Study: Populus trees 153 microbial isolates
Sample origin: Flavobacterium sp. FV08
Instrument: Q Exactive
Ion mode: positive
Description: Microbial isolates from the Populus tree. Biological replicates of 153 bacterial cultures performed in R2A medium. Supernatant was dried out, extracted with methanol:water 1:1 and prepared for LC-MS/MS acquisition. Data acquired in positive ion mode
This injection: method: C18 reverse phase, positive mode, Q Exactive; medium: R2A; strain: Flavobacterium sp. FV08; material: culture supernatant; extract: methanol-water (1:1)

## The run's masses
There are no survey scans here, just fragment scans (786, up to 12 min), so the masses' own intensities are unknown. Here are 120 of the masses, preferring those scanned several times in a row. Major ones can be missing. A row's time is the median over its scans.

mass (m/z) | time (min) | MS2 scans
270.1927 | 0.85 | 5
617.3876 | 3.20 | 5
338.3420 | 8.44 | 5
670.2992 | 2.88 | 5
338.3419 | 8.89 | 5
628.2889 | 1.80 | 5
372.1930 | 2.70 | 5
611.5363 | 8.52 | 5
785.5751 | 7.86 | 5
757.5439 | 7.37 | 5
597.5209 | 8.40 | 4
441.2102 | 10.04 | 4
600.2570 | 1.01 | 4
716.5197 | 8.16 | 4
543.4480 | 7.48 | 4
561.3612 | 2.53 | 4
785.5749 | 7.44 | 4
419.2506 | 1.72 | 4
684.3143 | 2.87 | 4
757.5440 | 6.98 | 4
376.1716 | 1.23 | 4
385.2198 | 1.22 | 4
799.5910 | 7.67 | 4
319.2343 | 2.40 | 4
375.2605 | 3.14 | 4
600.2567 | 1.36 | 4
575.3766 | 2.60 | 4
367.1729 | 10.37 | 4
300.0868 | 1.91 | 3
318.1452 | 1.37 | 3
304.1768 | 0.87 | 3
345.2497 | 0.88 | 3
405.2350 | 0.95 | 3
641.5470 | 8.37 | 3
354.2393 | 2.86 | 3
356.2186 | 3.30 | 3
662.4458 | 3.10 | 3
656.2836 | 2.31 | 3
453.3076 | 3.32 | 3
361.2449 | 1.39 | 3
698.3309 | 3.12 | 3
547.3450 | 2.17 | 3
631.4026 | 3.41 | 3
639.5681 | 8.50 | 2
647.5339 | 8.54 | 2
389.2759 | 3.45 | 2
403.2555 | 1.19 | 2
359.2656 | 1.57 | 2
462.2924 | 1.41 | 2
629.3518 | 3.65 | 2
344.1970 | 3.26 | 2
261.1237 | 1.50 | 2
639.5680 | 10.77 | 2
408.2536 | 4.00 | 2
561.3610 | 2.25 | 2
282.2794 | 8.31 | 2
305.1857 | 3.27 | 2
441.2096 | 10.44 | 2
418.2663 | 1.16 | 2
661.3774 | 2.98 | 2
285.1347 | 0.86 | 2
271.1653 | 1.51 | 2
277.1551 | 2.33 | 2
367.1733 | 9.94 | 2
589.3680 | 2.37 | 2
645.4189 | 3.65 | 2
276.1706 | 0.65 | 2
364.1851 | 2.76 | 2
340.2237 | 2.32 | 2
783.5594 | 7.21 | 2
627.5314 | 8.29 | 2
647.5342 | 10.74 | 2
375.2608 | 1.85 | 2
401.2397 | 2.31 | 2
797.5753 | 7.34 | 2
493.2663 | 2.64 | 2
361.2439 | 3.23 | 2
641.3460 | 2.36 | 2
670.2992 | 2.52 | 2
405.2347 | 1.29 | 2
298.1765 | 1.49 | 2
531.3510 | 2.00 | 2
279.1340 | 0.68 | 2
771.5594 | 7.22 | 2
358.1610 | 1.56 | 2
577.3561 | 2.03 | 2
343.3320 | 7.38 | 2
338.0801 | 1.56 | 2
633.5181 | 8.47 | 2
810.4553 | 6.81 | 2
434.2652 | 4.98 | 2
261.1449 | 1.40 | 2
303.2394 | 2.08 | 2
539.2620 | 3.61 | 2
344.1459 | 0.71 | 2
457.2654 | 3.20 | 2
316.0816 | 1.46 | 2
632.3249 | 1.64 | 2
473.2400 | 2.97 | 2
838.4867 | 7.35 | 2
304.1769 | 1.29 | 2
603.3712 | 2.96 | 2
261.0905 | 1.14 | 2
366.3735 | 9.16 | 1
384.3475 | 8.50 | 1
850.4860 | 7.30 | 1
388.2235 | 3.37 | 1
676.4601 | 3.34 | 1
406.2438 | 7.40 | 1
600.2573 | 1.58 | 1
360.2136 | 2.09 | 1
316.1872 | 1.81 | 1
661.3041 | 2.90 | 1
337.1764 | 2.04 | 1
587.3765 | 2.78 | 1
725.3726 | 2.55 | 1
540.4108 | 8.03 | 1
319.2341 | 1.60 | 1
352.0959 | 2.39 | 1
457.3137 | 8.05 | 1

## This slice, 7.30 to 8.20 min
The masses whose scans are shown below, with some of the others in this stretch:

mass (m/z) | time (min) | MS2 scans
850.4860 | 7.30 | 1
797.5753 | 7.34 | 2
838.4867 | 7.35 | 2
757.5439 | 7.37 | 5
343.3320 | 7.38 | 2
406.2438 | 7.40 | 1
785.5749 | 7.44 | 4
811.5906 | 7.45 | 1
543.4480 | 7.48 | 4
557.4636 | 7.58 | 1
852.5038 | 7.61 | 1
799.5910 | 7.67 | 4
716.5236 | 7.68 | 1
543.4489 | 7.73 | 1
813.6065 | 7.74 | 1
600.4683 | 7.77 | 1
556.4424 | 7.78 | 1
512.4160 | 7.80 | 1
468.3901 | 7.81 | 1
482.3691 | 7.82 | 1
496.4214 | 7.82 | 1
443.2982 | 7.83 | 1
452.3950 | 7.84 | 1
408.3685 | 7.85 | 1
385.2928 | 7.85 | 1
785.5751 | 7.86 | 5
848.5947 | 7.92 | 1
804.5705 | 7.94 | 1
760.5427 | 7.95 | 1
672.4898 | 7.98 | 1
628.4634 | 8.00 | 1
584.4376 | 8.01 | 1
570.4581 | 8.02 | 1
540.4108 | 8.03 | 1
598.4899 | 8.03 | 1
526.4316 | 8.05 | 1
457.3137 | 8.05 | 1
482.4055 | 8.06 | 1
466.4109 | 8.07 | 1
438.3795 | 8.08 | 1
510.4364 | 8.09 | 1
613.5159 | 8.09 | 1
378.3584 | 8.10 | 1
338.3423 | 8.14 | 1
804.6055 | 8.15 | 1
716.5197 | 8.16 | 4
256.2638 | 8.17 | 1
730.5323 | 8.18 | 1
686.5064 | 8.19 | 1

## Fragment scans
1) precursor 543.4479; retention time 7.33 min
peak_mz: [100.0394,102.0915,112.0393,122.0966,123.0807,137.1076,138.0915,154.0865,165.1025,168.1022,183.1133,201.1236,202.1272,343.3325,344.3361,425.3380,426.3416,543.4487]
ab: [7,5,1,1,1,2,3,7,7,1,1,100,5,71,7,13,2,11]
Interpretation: C29H59N4O5+; most likely C29H58N4O5 as [M+H]+. No structure assigned. (p = 0.80).
Structure candidates for C29H58N4O5 [M+H]+, most likely first:
  CC(C)CCCCCCCCCCCC(=O)N(O)CCCCCNC(=O)CCC(=O)N(O)CCCCCN (in silico) (0.15)
  CCCCCCCCCCCCCCC(=O)N(O)CCCCCNC(=O)CCC(=O)N(O)CCCCCN (in silico) (0.03)
  other (0.82)
Peaks:
  543.4487: C29H59N4O5+ precursor
  425.3380: C24H45N2O4+
  343.3325: C20H43N2O2+
  201.1236: C9H17N2O3+
  165.1025: C9H13N2O+
  154.0865: C8H12NO2+
  102.0915: C5H12NO+
  100.0394: C4H6NO2+

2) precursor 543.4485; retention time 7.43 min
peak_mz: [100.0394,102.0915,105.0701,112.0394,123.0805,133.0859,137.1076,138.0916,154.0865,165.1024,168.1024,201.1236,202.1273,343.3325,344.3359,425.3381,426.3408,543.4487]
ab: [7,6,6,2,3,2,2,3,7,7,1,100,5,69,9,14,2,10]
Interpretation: C29H59N4O5+; most likely C29H58N4O5 as [M+H]+. No structure assigned. (p = 0.80).
Structure candidates for C29H58N4O5 [M+H]+, most likely first:
  CC(C)CCCCCCCCCCCC(=O)N(O)CCCCCNC(=O)CCC(=O)N(O)CCCCCN (in silico) (0.15)
  CCCCCCCCCCCCCCC(=O)N(O)CCCCCNC(=O)CCC(=O)N(O)CCCCCN (in silico) (0.03)
  other (0.82)
Peaks:
  543.4487: C29H59N4O5+ precursor
  425.3381: C24H45N2O4+
  343.3325: C20H43N2O2+
  201.1236: C9H17N2O3+
  165.1024: C9H13N2O+
  154.0865: C8H12NO2+
  105.0701: C8H9+
  102.0915: C5H12NO+
  100.0394: C4H6NO2+

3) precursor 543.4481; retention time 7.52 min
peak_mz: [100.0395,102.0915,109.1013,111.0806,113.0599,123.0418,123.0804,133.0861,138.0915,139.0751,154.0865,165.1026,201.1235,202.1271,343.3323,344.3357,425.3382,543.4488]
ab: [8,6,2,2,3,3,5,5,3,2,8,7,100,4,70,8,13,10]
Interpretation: C29H59N4O5+; most likely C29H58N4O5 as [M+H]+. No structure assigned. (p = 0.80).
Structure candidates for C29H58N4O5 [M+H]+, most likely first:
  CC(C)CCCCCCCCCCCC(=O)N(O)CCCCCNC(=O)CCC(=O)N(O)CCCCCN (in silico) (0.15)
  CCCCCCCCCCCCCCC(=O)N(O)CCCCCNC(=O)CCC(=O)N(O)CCCCCN (in silico) (0.03)
  other (0.82)
Peaks:
  543.4488: C29H59N4O5+ precursor
  425.3382: C24H45N2O4+
  343.3323: C20H43N2O2+
  201.1235: C9H17N2O3+
  165.1026: C9H13N2O+
  154.0865: C8H12NO2+
  123.0804: C8H11O+
  102.0915: C5H12NO+
  100.0395: C4H6NO2+

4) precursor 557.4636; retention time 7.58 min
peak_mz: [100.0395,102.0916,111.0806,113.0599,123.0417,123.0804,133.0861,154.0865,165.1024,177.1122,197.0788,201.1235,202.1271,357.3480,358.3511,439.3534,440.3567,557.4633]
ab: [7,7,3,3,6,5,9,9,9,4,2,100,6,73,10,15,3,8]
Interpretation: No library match. No formula scored well. Low-mass fragments fit 165.1024 C9H13N2O+, 154.0865 C8H12NO2+, 133.0861 C6H13O3+, 123.0804 C8H11O+, 102.0916 C5H12NO+, 100.0395 C4H6NO2+.

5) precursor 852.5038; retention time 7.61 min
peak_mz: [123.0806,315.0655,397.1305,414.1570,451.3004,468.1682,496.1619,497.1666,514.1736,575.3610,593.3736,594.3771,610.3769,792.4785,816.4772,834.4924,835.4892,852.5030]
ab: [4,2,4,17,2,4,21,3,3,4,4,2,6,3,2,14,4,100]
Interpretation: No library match. No formula scored well. Losses from the precursor: H2O to 834.4924. Low-mass fragments fit 123.0806 C8H11O+.

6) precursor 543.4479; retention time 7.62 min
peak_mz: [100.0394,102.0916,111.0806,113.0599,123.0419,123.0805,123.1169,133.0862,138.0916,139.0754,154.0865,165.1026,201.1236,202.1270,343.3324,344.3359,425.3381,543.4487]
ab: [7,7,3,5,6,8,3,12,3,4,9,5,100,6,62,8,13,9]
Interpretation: C29H59N4O5+; most likely C29H58N4O5 as [M+H]+. No structure assigned. (p = 0.79).
Structure candidates for C29H58N4O5 [M+H]+, most likely first:
  CC(C)CCCCCCCCCCCC(=O)N(O)CCCCCNC(=O)CCC(=O)N(O)CCCCCN (in silico) (0.15)
  CCCCCCCCCCCCCCC(=O)N(O)CCCCCNC(=O)CCC(=O)N(O)CCCCCN (in silico) (0.03)
  other (0.82)
Peaks:
  543.4487: C29H59N4O5+ precursor
  425.3381: C24H45N2O4+
  343.3324: C20H43N2O2+
  201.1236: C9H17N2O3+
  165.1026: C9H13N2O+
  154.0865: C8H12NO2+
  123.0805: C8H11O+
  113.0599: C6H9O2+
  102.0916: C5H12NO+
  100.0394: C4H6NO2+

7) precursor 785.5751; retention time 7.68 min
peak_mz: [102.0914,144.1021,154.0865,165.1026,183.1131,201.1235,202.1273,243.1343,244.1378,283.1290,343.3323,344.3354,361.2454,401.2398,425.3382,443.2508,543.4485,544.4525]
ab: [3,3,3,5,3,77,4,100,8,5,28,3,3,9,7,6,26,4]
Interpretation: C40H77N6O9+; most likely C40H76N6O9 as [M+H]+. No structure assigned. (p = 0.80).
Peaks:
  543.4485: C29H59N4O5+
  443.2508: C20H35N4O7+
  401.2398: C18H33N4O6+
  343.3323: C20H43N2O2+
  283.1290: C13H19N2O5+
  243.1343: C11H19N2O4+
  201.1235: C9H17N2O3+
  165.1026: C9H13N2O+

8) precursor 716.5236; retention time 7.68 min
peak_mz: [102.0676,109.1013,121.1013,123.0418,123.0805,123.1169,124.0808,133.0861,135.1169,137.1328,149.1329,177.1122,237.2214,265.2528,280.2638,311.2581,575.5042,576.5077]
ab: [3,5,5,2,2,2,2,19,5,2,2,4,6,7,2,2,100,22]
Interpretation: Lipid: PE 34:2 (C39H74NO8P, [M+H]+).
Peaks:
  575.5042: C37H67O4+
  265.2528: C18H33O+
  237.2214: C16H29O+
  135.1169: C10H15+
  121.1013: C9H13+
  109.1013: C8H13+

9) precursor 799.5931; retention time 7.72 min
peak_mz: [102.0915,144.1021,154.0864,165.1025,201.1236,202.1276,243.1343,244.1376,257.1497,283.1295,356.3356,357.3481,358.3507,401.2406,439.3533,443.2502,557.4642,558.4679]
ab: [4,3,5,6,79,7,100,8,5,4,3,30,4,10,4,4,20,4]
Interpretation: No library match. No formula scored well. Low-mass fragments fit 165.1025 C9H13N2O+, 154.0864 C8H12NO2+.

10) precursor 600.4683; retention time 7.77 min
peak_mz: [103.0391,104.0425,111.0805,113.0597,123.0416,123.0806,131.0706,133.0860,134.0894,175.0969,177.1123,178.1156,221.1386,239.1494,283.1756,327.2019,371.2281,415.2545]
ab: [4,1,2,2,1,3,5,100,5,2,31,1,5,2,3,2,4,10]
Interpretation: [M+NH4]+ of C30H62O10; probably Polidocanol, CCCCCCCCCCCCOCCOCCOCCOCCOCCOCCOCCOCCOCCO or a near isomer. (p = 0.76).
Peaks:
  415.2545: C18H39O10+
  371.2281: C16H35O9+
  221.1386: C10H21O5+
  177.1123: C8H17O4+
  133.0860: C6H13O3+
  131.0706: C6H11O3+

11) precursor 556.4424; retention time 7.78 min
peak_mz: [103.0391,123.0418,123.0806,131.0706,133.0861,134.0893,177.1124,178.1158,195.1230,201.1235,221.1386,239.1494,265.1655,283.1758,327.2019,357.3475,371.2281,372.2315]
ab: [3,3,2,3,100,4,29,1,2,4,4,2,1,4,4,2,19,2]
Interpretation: [M+NH4]+ of C28H58O9; a weak lead is Octaethylene glycol monododecyl ether, CCCCCCCCCCCCOCCOCCOCCOCCOCCOCCOCCOCCO or something close to it. (p = 0.68).
Peaks:
  371.2281: C16H35O9+
  327.2019: C14H31O8+
  283.1758: C12H27O7+
  221.1386: C10H21O5+
  177.1124: C8H17O4+
  133.0861: C6H13O3+

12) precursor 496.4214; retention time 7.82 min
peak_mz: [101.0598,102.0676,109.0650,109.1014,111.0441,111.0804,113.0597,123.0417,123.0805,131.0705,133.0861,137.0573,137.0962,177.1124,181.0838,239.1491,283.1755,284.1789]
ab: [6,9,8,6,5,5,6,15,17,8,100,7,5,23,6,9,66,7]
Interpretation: Tentative composition C26H58NO7+. A better scan would help confirm this. (p = 0.72).
Structure candidates for C26H54O7 [M+NH4]+, most likely first:
  3,6,9,12,15,18-Hexaoxadotriacontan-1-ol, CCCCCCCCCCCCCCOCCOCCOCCOCCOCCOCCO (0.24)
  other (0.76)
Peaks:
  283.1755: C12H27O7+
  239.1491: C10H23O6+
  137.0962: C9H13O+
  131.0705: C6H11O3+
  123.0805: C8H11O+
  113.0597: C6H9O2+
  111.0804: C7H11O+
  111.0441: C6H7O2+
  109.1014: C8H13+
  109.0650: C7H9O+
  101.0598: C5H9O2+

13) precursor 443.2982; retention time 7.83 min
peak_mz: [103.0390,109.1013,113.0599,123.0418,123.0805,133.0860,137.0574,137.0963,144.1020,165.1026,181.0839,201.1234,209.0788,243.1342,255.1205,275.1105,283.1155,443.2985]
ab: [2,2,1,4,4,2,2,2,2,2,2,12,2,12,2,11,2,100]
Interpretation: C22H44NaO7+; most likely C22H44O7 as [M+Na]+. No structure assigned. Another ion of the same compound would help confirm this. (p = 0.81).
Peaks:
  443.2985: C22H44NaO7+ precursor
  275.1105: C10H20NaO7+
  255.1205: C11H20NaO5+
  181.0839: C8H14NaO3+
  137.0963: C9H13O+
  137.0574: C6H10NaO2+
  133.0860: C6H13O3+
  123.0805: C8H11O+
  123.0418: C5H8NaO2+
  113.0599: C6H9O2+
  109.1013: C8H13+
  103.0390: C4H7O3+

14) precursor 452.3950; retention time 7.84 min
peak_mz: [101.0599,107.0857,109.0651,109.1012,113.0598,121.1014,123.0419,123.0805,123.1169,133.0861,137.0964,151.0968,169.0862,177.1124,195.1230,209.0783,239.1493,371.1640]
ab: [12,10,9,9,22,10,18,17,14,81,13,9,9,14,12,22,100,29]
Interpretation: Tentative composition C24H54NO6+. (p = 0.75).
Peaks:
  239.1493: C10H23O6+
  195.1230: C8H19O5+
  169.0862: C9H13O3+
  151.0968: C6H15O4+
  137.0964: C9H13O+
  123.1169: C9H15+
  123.0805: C8H11O+
  121.1014: C9H13+
  113.0598: C6H9O2+
  109.1012: C8H13+
  109.0651: C7H9O+
  107.0857: C8H11+
  101.0599: C5H9O2+

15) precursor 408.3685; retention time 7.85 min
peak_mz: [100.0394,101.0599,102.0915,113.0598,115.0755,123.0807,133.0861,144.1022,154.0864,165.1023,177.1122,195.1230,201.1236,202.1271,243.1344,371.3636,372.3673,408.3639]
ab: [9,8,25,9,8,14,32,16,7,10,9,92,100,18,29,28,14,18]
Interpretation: Tentative composition C22H50NO5+. A better scan would help confirm this.

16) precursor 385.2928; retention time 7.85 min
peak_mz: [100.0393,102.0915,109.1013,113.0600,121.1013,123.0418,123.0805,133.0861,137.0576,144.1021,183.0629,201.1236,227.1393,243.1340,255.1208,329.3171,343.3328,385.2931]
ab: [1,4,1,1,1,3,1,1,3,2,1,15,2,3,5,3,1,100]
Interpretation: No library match. No formula scored well. Low-mass fragments fit 144.1021 C7H14NO2+, 133.0861 C6H13O3+, 123.0805 C8H11O+, 121.1013 C9H13+, 113.0600 C6H9O2+, 109.1013 C8H13+, 102.0915 C5H12NO+, 100.0393 C4H6NO2+.

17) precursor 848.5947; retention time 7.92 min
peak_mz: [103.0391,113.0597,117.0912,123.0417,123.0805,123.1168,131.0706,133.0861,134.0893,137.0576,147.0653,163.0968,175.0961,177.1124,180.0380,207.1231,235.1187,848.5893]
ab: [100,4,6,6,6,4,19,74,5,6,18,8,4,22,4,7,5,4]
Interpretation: Tentative composition C41H86NO16+. (p = 0.69).
Structure candidates for C41H82O16 [M+NH4]+, most likely first:
  CCCCCCCCCCCCCOCCOCCOCCOCCOCCOCCOCCOCCOCCOCCOCCOCCOCCOCC(=O)O (in silico) (0.05)
  CCCCCCCCCOCCOCCOCCOCCOCCOCCOCCOCCOCCOCCOCCOCCOCCOCC(=O)OC(C)(C)C (in silico) (0.05)
  CCCCCCCCCCCCCOC(=O)COCCOCCOCCOCCOCCOCCOCCOCCOCCOCCOCCOCCOCCO (in silico) (0.03)
  other (0.87)
Peaks:
  848.5893: C41H86NO16+ precursor
  235.1187: C10H19O6+
  207.1231: C9H19O5+
  177.1124: C8H17O4+
  163.0968: C7H15O4+
  147.0653: C6H11O4+
  133.0861: C6H13O3+
  131.0706: C6H11O3+
  123.1168: C9H15+
  123.0805: C8H11O+
  117.0912: C6H13O2+
  103.0391: C4H7O3+

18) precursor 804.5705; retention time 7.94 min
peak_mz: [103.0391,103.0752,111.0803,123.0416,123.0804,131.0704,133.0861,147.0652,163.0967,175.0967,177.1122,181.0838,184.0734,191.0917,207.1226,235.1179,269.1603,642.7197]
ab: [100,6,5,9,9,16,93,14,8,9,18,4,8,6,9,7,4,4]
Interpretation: C39H82NO15+; most likely C39H78O15 as [M+NH4]+. No structure assigned. (p = 0.88).
Structure candidates for C39H78O15 [M+NH4]+, most likely first:
  CCCCCCCCCCCCCOCCOCCOCCOCCOCCOCCOCCOCCOCCOCCOCCOCCOCC(=O)O (0.10)
  CCCCCCCCCOCCOCCOCCOCCOCCOCCOCCOCCOCCOCCOCCOCCOCC(=O)OC(C)(C)C (in silico) (0.03)
  other (0.87)
Peaks:
  269.1603: C11H25O7+
  235.1179: C10H19O6+
  207.1226: C9H19O5+
  191.0917: C8H15O5+
  177.1122: C8H17O4+
  175.0967: C8H15O4+
  163.0967: C7H15O4+
  147.0652: C6H11O4+
  133.0861: C6H13O3+
  131.0704: C6H11O3+
  123.0804: C8H11O+
  111.0803: C7H11O+
  103.0752: C5H11O2+
  103.0391: C4H7O3+

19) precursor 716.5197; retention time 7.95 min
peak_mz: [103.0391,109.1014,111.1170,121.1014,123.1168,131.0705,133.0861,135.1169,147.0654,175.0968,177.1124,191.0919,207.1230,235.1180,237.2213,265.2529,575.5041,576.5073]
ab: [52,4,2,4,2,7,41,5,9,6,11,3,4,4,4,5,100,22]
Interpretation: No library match. No formula scored well. Low-mass fragments fit 147.0654 C6H11O4+, 135.1169 C10H15+, 133.0861 C6H13O3+, 131.0705 C6H11O3+, 103.0391 C4H7O3+.

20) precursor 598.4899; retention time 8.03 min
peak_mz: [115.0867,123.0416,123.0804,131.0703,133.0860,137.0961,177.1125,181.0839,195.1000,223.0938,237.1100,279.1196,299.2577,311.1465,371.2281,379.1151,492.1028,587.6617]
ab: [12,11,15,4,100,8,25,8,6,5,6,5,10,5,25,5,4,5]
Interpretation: Tentative composition C31H68NO9+. (p = 0.59).
Structure candidates for C31H64O9 [M+NH4]+, most likely first:
  CCCCCCCCCCCCCCCOCCOCCOCCOCCOCCOCCOCCOCCO (0.35)
  other (0.65)
Peaks:
  371.2281: C16H35O9+
  299.2577: C18H35O3+
  137.0961: C9H13O+
  131.0703: C6H11O3+
  123.0804: C8H11O+

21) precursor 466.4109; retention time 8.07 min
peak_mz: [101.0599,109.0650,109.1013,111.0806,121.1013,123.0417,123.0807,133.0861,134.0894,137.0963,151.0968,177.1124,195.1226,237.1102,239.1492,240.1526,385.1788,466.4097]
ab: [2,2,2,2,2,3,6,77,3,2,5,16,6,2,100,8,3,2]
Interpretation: Tentative composition C25H56NO6+. (p = 0.57).
Structure candidates for C25H52O6 [M+NH4]+, most likely first:
  CCCCCCCCCCCCCCCOCCOCCOCCOCCOCCO (0.22)
  CCCCCCCCCCCCCC(C)OCCOCCOCCOCCOCCO (in silico) (0.03)
  other (0.75)
Peaks:
  466.4097: C25H56NO6+ precursor
  239.1492: C10H23O6+
  195.1226: C8H19O5+
  151.0968: C6H15O4+
  123.0807: C8H11O+

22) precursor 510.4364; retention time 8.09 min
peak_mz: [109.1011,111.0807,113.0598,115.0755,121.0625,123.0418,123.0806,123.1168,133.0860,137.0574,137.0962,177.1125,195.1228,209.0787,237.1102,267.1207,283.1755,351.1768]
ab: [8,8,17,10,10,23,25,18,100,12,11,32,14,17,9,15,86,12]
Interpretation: C27H60NO7+; most likely C27H56O7 as [M+NH4]+. No structure assigned. (p = 0.87).
Structure candidates for C27H56O7 [M+NH4]+, most likely first:
  CCCCCCCCCCCCCCCOCCOCCOCCOCCOCCOCCO (0.33)
  CCCCCCCCCCCCCC(C)OCCOCCOCCOCCOCCOCCO (in silico) (0.06)
  other (0.61)
Peaks:
  283.1755: C12H27O7+
  195.1228: C8H19O5+
  137.0962: C9H13O+
  123.1168: C9H15+
  123.0806: C8H11O+
  115.0755: C6H11O2+
  113.0598: C6H9O2+
  111.0807: C7H11O+
  109.1011: C8H13+

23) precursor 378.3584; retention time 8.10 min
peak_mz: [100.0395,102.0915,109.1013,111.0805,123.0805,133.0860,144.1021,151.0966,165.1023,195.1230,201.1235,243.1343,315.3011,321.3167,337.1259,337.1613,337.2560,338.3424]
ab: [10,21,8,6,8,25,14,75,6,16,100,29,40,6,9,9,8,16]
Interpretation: Tentative composition C21H48NO4+. A better scan would help confirm this. Some main peaks are unassigned, so the spectrum may be mixed.

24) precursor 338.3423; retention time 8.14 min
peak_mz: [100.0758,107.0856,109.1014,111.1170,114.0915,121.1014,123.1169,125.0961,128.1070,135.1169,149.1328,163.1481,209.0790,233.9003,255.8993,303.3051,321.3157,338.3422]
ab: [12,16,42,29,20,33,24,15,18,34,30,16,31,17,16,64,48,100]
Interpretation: Tentative: FA 22:1 amide (C22H43NO, [M+H]+).
Peaks:
  338.3422: C22H44NO+ precursor
  321.3157: C22H41O+
  303.3051: C22H39+
  163.1481: C12H19+
  149.1328: C11H17+
  135.1169: C10H15+
  128.1070: C7H14NO+
  125.0961: C8H13O+
  123.1169: C9H15+
  121.1014: C9H13+
  114.0915: C6H12NO+
  111.1170: C8H15+
  109.1014: C8H13+
  107.0856: C8H11+
  100.0758: C5H10NO+

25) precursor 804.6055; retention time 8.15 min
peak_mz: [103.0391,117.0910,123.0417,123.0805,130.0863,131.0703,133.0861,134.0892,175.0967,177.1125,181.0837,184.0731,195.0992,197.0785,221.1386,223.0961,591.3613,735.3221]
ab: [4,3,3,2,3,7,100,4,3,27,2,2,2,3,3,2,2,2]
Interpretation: C40H86NO14+; most likely C40H82O14 as [M+NH4]+. No structure assigned. (p = 0.84). Class: Organooxygen compounds.
Structure candidates for C40H82O14 [M+NH4]+, most likely first:
  CCCCCCCCCCCCCCOCCOCCOCCOCCOCCOCCOCCOCCOCCOCCOCCOCCOCCO (0.51)
  other (0.49)
Peaks:
  177.1125: C8H17O4+
  133.0861: C6H13O3+
  131.0703: C6H11O3+

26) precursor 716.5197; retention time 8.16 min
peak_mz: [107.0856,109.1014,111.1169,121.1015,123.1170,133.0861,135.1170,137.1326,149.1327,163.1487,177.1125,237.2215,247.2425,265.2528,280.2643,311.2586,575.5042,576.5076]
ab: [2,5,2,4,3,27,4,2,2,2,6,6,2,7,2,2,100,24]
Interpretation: The ion is C39H75NO8P+. (p = 0.99).
Peaks:
  575.5042: C37H67O4+
  265.2528: C18H33O+
  237.2215: C16H29O+
  135.1170: C10H15+
  121.1015: C9H13+
  109.1014: C8H13+

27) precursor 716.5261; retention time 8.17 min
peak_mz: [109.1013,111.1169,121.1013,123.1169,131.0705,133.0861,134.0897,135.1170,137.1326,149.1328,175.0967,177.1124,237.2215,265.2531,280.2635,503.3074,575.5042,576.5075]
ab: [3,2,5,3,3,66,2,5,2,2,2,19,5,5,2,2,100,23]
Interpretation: The ion is C39H75NO8P+. (p = 0.99).
Peaks:
  575.5042: C37H67O4+
  265.2531: C18H33O+
  237.2215: C16H29O+
  135.1170: C10H15+
  121.1013: C9H13+

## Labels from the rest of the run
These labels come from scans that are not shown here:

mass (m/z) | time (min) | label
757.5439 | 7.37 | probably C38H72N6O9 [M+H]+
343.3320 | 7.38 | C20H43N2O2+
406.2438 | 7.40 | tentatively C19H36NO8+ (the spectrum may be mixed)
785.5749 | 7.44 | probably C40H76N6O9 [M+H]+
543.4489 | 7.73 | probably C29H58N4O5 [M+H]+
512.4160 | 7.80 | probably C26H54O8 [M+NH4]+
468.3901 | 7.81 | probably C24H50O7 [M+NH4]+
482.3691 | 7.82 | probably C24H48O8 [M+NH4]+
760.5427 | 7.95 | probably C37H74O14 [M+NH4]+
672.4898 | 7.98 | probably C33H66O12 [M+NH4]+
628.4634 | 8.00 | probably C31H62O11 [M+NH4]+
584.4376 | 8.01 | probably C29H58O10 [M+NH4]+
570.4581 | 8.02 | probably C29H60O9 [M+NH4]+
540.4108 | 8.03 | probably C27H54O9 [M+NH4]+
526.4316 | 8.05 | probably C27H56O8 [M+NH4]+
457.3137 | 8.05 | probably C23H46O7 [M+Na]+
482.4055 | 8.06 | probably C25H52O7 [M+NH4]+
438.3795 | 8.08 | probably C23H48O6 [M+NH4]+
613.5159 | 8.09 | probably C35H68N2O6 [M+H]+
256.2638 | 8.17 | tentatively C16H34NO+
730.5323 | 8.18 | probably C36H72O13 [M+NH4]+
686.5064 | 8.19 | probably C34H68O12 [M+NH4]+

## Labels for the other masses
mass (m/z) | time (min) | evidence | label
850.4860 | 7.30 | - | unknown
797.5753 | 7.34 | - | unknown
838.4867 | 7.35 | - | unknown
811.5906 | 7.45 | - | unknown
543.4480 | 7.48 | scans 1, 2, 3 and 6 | probably C29H58N4O5 [M+H]+
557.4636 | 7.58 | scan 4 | unknown
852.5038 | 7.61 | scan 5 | unknown
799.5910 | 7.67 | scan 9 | unknown
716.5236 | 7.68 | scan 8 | PE 34:2, C39H74NO8P [M+H]+
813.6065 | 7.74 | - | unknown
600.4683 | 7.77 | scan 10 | likely Polidocanol or an isomer, C30H62O10 [M+NH4]+, usually a lab contaminant
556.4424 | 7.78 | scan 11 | tentatively Octaethylene glycol monododecyl ether or an isomer, C28H58O9 [M+NH4]+, usually a lab contaminant
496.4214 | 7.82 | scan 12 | tentatively C26H58NO7+
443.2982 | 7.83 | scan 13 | probably C22H44O7 [M+Na]+
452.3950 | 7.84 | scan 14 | tentatively C24H54NO6+
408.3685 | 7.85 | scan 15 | tentatively C22H50NO5+
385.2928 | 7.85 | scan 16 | unknown
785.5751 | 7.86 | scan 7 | probably C40H76N6O9 [M+H]+
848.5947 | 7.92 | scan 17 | tentatively C41H86NO16+
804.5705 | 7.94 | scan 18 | probably C39H78O15 [M+NH4]+
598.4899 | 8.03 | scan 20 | tentatively C31H68NO9+
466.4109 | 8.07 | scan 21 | tentatively C25H56NO6+
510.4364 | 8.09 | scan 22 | probably C27H56O7 [M+NH4]+
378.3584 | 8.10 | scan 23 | tentatively C21H48NO4+ (the spectrum may be mixed)
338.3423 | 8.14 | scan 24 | tentatively FA 22:1 amide or an isomer, C22H43NO [M+H]+, usually a lab contaminant
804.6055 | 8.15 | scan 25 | probably C40H82O14 [M+NH4]+
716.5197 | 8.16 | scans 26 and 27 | C39H75NO8P+